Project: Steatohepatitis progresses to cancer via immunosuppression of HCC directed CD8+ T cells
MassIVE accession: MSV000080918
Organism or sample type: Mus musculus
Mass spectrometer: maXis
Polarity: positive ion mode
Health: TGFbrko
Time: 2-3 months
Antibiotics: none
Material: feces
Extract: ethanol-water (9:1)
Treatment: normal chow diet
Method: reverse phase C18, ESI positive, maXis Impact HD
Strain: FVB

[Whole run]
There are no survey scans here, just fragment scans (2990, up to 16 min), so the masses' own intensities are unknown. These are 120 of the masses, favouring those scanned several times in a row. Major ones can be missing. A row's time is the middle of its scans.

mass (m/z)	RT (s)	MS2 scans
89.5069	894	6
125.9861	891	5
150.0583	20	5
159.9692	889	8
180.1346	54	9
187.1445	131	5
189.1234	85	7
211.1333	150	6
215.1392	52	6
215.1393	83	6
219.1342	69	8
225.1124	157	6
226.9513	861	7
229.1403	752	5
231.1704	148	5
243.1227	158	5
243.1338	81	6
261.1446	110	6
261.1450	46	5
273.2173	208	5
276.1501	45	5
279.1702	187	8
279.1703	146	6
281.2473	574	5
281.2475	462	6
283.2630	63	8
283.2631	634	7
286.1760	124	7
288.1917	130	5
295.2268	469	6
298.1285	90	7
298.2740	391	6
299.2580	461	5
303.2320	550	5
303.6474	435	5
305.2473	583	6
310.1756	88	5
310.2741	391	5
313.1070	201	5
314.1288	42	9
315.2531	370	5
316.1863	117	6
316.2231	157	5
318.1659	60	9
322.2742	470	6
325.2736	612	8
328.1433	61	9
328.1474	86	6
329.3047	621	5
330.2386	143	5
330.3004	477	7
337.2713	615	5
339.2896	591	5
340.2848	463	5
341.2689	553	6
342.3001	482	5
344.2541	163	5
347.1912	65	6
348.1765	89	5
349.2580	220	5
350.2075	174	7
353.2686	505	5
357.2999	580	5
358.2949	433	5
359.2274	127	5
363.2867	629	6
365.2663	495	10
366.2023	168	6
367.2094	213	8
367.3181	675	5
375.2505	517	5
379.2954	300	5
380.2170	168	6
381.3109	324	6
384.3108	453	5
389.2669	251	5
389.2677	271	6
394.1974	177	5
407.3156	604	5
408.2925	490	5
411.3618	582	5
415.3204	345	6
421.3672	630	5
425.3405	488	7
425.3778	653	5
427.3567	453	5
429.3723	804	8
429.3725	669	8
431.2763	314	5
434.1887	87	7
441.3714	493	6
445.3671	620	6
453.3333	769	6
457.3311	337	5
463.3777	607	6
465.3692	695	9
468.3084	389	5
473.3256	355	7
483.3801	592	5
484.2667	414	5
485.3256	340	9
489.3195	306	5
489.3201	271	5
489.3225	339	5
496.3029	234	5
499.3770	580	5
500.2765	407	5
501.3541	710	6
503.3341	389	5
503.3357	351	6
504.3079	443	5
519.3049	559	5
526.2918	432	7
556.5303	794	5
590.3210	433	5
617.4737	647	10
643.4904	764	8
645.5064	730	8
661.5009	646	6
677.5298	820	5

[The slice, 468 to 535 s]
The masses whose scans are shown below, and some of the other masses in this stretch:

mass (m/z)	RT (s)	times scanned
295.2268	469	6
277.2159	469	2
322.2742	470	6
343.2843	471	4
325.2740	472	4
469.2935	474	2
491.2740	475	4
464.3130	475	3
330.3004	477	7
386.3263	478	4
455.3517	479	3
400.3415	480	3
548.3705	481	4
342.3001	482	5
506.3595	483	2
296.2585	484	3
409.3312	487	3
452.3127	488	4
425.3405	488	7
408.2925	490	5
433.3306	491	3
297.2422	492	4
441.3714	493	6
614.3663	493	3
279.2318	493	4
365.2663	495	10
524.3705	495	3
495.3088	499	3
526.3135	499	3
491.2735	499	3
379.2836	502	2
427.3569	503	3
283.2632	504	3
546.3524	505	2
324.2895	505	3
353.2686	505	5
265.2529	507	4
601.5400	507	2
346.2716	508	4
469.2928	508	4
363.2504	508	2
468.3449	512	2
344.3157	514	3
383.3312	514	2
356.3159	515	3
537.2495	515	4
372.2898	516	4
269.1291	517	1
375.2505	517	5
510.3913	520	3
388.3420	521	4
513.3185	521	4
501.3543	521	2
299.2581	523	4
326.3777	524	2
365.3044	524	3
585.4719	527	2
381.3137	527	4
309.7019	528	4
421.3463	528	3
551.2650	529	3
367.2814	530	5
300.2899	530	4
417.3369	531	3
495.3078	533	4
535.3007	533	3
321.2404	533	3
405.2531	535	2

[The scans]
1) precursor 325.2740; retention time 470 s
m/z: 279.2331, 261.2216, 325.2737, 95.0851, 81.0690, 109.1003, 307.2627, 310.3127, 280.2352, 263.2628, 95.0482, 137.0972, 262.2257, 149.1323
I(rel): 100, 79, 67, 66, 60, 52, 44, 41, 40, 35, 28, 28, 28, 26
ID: Tentative composition C20H37O3+. A better scan would help confirm this.

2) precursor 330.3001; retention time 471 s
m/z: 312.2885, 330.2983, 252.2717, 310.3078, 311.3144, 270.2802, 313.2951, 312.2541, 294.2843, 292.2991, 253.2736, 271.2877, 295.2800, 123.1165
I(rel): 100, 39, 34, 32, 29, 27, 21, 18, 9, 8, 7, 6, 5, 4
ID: Tentative composition C19H40NO3+. A better scan would help confirm this.

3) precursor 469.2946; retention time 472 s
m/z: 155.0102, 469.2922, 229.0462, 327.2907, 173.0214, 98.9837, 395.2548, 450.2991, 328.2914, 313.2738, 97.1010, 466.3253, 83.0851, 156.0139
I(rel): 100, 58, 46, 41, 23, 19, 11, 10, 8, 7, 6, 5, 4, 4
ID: [M+H]+ of LPG O-16:1, C22H45O8P. (p = 0.90).
Fragment ions:
- 83.0851 C6H11+
- 97.1010 C7H13+
- 98.9837 H4O4P+
- 155.0102 C3H8O5P+
- 173.0214 C3H10O6P+
- 229.0462 C6H14O7P+
- 313.2738 C19H37O3+
- 327.2907 C20H39O3+
- 395.2548 C19H40O6P+ (C3H6O2 lost)
- 469.2922 C22H46O8P+ (precursor)

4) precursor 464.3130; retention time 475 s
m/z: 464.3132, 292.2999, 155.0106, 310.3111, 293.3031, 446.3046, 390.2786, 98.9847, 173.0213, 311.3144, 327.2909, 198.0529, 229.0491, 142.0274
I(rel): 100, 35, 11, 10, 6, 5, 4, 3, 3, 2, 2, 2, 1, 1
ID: C23H47NO6P+; most likely C23H46NO6P as [M+H]+. No structure assigned. (p = 0.97). Likely class: Glycerophospholipids.
Fragment ions:
- 98.9847 H4O4P+
- 155.0106 C3H8O5P+
- 173.0213 C3H10O6P+
- 198.0529 C5H13NO5P+
- 292.2999 C20H38N+
- 310.3111 C20H40NO+
- 327.2909 C20H39O3+
- 390.2786 C20H41NO4P+ (C3H6O2 lost)
- 446.3046 C23H45NO5P+ (H2O lost)
- 464.3132 C23H47NO6P+ (precursor)
Chance of each structure for C23H46NO6P [M+H]+:
- CCCCCC=CCC=CCCCCCCCCNCCOP(=O)(O)OCC(O)CO (in silico): 0.14
- something else: 0.86

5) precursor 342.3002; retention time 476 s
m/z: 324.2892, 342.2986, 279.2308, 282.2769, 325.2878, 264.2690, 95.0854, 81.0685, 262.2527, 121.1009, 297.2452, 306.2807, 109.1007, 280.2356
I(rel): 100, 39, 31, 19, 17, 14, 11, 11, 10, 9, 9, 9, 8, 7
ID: C20H40NO3+; most likely C20H39NO3 as [M+H]+. No structure assigned. (p = 0.94).
Fragment ions:
- 95.0854 C7H11+
- 109.1007 C8H13+
- 121.1009 C9H13+
- 262.2527 C18H32N+
- 264.2690 C18H34N+ (C2H6O3 lost)
- 279.2308 C18H31O2+
- 306.2807 C20H36NO+ (2 H2O lost)
- 324.2892 C20H38NO2+ (H2O lost)
- 342.2986 C20H40NO3+ (precursor)

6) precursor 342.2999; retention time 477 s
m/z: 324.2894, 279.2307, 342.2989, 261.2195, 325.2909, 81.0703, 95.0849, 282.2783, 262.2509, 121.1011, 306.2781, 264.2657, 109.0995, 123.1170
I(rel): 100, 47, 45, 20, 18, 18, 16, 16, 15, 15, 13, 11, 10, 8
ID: The ion is C20H40NO3+. (p = 1.00).
Fragment ions:
- 81.0703 C6H9+
- 95.0849 C7H11+
- 121.1011 C9H13+
- 123.1170 C9H15+
- 279.2307 C18H31O2+
- 282.2783 C18H36NO+ (C2H4O2 lost)
- 306.2781 C20H36NO+ (2 H2O lost)
- 324.2894 C20H38NO2+ (H2O lost)
- 342.2989 C20H40NO3+ (precursor)

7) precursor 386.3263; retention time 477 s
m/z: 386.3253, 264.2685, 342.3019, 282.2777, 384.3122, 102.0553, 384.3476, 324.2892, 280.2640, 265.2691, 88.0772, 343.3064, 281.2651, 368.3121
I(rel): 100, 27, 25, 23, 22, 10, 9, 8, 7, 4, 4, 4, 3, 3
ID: The ion is C22H44NO4+. (p = 0.98).
Fragment ions:
- 102.0553 C4H8NO2+
- 264.2685 C18H34N+
- 280.2640 C18H34NO+
- 324.2892 C20H38NO2+ (C2H6O2 lost)
- 342.3019 C20H40NO3+ (C2H4O lost)
- 386.3253 C22H44NO4+ (precursor)

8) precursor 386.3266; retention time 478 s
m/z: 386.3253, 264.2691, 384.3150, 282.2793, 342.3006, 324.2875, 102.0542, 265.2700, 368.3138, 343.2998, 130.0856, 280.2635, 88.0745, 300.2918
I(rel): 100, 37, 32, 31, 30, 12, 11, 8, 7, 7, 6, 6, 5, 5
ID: The ion is C22H44NO4+. (p = 0.98).
Fragment ions:
- 102.0542 C4H8NO2+
- 130.0856 C6H12NO2+
- 264.2691 C18H34N+
- 280.2635 C18H34NO+
- 282.2793 C18H36NO+
- 342.3006 C20H40NO3+ (C2H4O lost)
- 386.3253 C22H44NO4+ (precursor)

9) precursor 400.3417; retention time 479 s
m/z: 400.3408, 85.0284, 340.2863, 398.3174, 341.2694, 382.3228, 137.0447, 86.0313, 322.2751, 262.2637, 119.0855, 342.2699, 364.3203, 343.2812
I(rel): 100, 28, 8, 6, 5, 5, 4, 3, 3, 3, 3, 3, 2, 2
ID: The ion is C23H46NO4+. (p = 0.99). Likely class: Fatty Acyls.
Fragment ions:
- 85.0284 C4H5O2+
- 119.0855 C9H11+
- 322.2751 C20H36NO2+
- 340.2863 C20H38NO3+ (C3H8O lost)
- 341.2694 C20H37O4+ (C3H9N lost)
- 364.3203 C23H42NO2+ (2 H2O lost)
- 400.3408 C23H46NO4+ (precursor)

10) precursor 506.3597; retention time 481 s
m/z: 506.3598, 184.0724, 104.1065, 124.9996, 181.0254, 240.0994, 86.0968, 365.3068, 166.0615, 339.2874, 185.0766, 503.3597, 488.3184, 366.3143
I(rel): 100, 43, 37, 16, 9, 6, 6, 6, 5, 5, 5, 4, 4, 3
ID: [M+H]+ of LPC O-18:2, C26H52NO6P. (p = 0.91).
Fragment ions:
- 86.0968 C5H12N+
- 104.1065 C5H14NO+
- 124.9996 C2H6O4P+
- 181.0254 C5H10O5P+
- 184.0724 C5H15NO4P+
- 240.0994 C8H19NO5P+
- 365.3068 C23H41O3+
- 366.3143 C19H45NO3P+
- 506.3598 C26H53NO6P+ (precursor)

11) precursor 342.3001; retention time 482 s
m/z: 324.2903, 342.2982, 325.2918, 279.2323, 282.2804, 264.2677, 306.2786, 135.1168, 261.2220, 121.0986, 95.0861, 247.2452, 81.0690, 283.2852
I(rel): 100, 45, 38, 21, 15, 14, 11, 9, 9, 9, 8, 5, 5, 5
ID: C20H40NO3+; most likely C20H39NO3 as [M+H]+. No structure assigned. (p = 0.95).
Fragment ions:
- 81.0690 C6H9+
- 95.0861 C7H11+
- 135.1168 C10H15+
- 261.2220 C18H29O+
- 264.2677 C18H34N+ (C2H6O3 lost)
- 279.2323 C18H31O2+
- 282.2804 C18H36NO+ (C2H4O2 lost)
- 306.2786 C20H36NO+ (2 H2O lost)
- 324.2903 C20H38NO2+ (H2O lost)
- 342.2982 C20H40NO3+ (precursor)

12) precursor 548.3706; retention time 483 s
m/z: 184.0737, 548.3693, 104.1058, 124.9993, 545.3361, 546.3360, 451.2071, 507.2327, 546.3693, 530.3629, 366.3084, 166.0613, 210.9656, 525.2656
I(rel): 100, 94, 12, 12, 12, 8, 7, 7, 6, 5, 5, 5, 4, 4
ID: [M+H]+ of LPC 20:2, C28H54NO7P (rule-based lipid annotation).
Fragment ions:
- 124.9993 C2H6O4P+
- 184.0737 C5H15NO4P+
- 530.3629 C28H53NO6P+ (H2O lost)
- 548.3693 C28H55NO7P+ (precursor)

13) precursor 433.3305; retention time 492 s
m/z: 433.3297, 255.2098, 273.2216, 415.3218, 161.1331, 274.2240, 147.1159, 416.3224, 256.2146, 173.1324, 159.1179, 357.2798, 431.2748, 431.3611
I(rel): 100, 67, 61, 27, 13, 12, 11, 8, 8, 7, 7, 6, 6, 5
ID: C27H45O4+; most likely C27H44O4 as [M+H]+. No structure assigned. (p = 0.96).
Fragment ions:
- 147.1159 C11H15+
- 159.1179 C12H15+
- 161.1331 C12H17+
- 173.1324 C13H17+
- 255.2098 C19H27+
- 273.2216 C19H29O+
- 357.2798 C24H37O2+ (C3H8O2 lost)
- 415.3218 C27H43O3+ (H2O lost)
- 433.3297 C27H45O4+ (precursor)

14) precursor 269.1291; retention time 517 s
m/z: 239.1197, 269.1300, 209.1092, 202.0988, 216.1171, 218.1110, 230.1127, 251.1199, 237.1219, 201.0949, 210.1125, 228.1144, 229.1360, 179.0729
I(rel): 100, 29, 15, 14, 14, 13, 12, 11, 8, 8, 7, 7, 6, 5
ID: Precursor loses H2O to 251.1199, CH2O to 239.1197, C2H4O2 to 209.1092. Formula candidates: C14H22O3P+ 0.48.

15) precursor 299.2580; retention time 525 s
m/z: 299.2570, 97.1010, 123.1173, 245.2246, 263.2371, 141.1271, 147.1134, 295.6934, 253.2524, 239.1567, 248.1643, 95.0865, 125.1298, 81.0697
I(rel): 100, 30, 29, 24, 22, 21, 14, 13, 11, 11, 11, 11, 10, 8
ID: The ion is C18H35O3+.

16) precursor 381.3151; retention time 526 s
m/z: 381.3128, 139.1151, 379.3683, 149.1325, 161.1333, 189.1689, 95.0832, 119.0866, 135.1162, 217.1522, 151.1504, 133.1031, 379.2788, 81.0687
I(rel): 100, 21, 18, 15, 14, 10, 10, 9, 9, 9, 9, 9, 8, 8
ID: Low-mass fragments fit 161.1333 C12H17+, 149.1325 C11H17+, 135.1162 C10H15+.

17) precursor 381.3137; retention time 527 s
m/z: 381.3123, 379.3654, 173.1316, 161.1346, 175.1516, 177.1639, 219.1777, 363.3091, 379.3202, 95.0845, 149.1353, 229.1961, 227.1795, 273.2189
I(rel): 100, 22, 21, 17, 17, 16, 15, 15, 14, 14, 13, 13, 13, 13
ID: Low-mass fragments fit 173.1316 C13H17+.

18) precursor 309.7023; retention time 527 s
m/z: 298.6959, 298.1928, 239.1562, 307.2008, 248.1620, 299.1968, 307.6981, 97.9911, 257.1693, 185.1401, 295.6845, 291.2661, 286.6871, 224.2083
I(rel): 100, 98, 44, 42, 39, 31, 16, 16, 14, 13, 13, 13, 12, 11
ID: No annotation.

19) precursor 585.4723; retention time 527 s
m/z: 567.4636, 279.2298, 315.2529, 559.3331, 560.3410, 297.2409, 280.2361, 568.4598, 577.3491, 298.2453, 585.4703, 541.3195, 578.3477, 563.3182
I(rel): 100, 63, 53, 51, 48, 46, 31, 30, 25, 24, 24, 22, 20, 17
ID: Tentative composition C34H65O7+. A better scan would help confirm this. Much of the strong signal is not assigned to this ion.

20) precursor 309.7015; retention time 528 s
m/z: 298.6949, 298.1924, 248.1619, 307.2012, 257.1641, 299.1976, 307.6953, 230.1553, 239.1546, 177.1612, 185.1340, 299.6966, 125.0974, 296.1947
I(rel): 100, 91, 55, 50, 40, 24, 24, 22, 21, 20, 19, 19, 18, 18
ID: Unknown.

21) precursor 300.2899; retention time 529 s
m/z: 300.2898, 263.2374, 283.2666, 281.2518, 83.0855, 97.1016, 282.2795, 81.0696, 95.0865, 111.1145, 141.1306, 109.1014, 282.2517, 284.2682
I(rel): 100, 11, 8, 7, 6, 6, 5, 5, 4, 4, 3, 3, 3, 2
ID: The ion is C18H38NO2+.

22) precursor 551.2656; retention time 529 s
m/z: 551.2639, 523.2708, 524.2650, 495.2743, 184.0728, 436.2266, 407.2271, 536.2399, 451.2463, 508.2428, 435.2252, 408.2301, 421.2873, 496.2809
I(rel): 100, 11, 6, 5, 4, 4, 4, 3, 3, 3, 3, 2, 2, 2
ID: Precursor loses CO to 523.2708.

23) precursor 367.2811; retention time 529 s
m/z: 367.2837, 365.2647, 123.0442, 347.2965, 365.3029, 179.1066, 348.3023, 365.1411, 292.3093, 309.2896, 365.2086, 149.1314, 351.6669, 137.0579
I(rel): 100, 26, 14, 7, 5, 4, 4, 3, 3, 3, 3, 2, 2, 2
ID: Tentative composition C20H40NaO4+.

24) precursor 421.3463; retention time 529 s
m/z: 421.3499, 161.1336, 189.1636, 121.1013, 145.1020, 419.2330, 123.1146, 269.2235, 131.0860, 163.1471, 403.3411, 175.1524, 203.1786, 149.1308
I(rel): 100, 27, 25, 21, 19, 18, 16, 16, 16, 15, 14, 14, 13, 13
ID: Low-mass fragments fit 145.1020 C11H13+, 131.0860 C10H11+, 121.1013 C9H13+.

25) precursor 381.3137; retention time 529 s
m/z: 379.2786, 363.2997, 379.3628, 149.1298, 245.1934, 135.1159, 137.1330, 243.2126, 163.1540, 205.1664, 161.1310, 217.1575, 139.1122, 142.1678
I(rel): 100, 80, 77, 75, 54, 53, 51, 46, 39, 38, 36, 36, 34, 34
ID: Low-mass fragments fit 139.1122 C9H15O+, 137.1330 C10H17+.

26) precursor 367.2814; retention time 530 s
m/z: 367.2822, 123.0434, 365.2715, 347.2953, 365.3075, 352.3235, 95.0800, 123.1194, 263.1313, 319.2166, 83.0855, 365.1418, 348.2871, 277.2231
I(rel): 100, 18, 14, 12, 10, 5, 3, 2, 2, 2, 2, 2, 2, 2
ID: Low-mass fragments fit 83.0855 C6H11+.

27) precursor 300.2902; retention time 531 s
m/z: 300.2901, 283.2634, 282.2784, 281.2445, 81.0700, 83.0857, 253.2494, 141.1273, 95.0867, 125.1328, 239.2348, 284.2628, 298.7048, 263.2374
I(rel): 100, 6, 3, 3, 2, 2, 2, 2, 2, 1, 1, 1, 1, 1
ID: The ion is C18H38NO2+.

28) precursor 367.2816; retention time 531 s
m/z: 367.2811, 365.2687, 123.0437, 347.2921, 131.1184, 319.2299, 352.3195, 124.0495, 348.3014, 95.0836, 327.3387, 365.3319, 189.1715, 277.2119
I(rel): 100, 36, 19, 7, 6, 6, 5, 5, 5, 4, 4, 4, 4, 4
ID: Low-mass fragments fit 131.1184 C6H15N2O+.

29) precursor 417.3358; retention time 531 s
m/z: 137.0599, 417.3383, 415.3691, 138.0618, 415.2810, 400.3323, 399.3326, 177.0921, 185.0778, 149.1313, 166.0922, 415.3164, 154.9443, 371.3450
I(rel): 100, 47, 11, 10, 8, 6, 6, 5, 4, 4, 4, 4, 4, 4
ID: The ion is C27H45O3+. (p = 0.91).
Fragment ions:
- 137.0599 C8H9O2+
- 417.3383 C27H45O3+ (precursor)

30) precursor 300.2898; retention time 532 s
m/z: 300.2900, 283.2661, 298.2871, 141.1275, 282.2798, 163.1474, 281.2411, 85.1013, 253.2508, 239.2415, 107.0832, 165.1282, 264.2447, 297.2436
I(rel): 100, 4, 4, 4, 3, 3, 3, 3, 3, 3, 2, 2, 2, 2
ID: The ion is C18H38NO2+.

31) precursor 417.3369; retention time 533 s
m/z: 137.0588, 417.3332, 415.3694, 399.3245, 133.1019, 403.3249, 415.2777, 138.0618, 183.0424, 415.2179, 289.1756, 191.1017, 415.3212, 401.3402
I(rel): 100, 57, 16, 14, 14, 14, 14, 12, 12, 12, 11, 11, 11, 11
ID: Low-mass fragments fit 133.1019 C10H13+.

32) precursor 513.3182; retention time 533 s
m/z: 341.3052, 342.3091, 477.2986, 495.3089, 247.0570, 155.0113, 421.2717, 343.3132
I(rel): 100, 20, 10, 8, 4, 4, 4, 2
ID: Likely the lipid LPG 18:0 (C24H49O9P, [M+H]+). (p = 0.76).
Fragment ions:
- 247.0570 C6H16O8P+
- 341.3052 C21H41O3+
- 477.2986 C24H46O7P+ (2 H2O lost)
- 495.3089 C24H48O8P+ (H2O lost)

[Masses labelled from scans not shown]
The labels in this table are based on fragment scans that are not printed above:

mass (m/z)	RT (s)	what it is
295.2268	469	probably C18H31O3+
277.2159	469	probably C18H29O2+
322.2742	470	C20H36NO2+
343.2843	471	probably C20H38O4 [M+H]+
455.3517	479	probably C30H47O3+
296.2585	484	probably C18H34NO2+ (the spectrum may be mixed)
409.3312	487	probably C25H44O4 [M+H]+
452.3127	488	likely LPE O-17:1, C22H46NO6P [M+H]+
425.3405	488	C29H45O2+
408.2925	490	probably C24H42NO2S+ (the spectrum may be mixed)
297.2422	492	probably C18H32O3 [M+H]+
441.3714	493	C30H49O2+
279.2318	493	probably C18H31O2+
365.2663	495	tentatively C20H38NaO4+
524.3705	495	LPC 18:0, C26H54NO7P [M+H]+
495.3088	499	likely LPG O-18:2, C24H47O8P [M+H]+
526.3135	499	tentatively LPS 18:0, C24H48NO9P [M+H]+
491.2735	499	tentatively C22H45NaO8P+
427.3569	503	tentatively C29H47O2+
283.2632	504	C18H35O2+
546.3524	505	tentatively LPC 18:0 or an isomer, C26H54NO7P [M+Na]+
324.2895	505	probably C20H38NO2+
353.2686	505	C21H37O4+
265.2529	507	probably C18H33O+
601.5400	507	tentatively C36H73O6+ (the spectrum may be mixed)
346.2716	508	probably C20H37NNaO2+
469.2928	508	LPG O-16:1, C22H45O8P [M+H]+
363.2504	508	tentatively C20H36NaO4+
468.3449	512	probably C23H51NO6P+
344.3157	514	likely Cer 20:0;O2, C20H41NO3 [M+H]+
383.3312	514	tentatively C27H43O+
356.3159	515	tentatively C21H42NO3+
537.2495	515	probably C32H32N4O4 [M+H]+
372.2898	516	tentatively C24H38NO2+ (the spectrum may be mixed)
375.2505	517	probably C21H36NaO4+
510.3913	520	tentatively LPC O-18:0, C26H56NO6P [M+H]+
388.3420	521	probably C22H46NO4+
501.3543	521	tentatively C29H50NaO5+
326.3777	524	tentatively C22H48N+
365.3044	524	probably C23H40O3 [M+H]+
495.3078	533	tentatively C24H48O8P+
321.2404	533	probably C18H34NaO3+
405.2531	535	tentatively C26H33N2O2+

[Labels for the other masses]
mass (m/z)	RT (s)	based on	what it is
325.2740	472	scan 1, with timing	probably [M+H-H2O]+ of the molecule that gives 343.2843 (C20H38O4)
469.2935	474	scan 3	LPG O-16:1, C22H45O8P [M+H]+
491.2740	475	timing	probably [M+Na]+ of the molecule that gives 469.2935 (LPG O-16:1)
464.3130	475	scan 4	probably C23H46NO6P [M+H]+
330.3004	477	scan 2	tentatively C19H40NO3+
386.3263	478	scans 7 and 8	C22H44NO4+
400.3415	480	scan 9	C23H46NO4+
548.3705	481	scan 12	LPC 20:2, C28H54NO7P [M+H]+
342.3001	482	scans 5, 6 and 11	probably C20H39NO3 [M+H]+
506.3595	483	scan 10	LPC O-18:2, C26H52NO6P [M+H]+
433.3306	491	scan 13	probably C27H44O4 [M+H]+
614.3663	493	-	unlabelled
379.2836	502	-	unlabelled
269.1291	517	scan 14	unlabelled
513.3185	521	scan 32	likely LPG 18:0, C24H49O9P [M+H]+
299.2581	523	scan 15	probably C18H35O3+
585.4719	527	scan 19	tentatively C34H65O7+ (the spectrum may be mixed)
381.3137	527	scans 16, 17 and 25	unlabelled
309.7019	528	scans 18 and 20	unlabelled
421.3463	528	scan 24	unlabelled
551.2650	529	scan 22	unlabelled
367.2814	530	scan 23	tentatively C20H40NaO4+
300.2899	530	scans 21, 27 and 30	probably C18H38NO2+
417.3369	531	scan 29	C27H45O3+
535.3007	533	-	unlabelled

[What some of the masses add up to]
- At 471 s, 2 masses probably come from one molecule, C20H38O4: 343.2843 [M+H]+ and 325.2740 [M+H-H2O]+.
- At 474 s, 2 masses probably come from one molecule, LPG O-16:1 (C22H45O8P): 469.2935 [M+H]+ and 491.2740 [M+Na]+.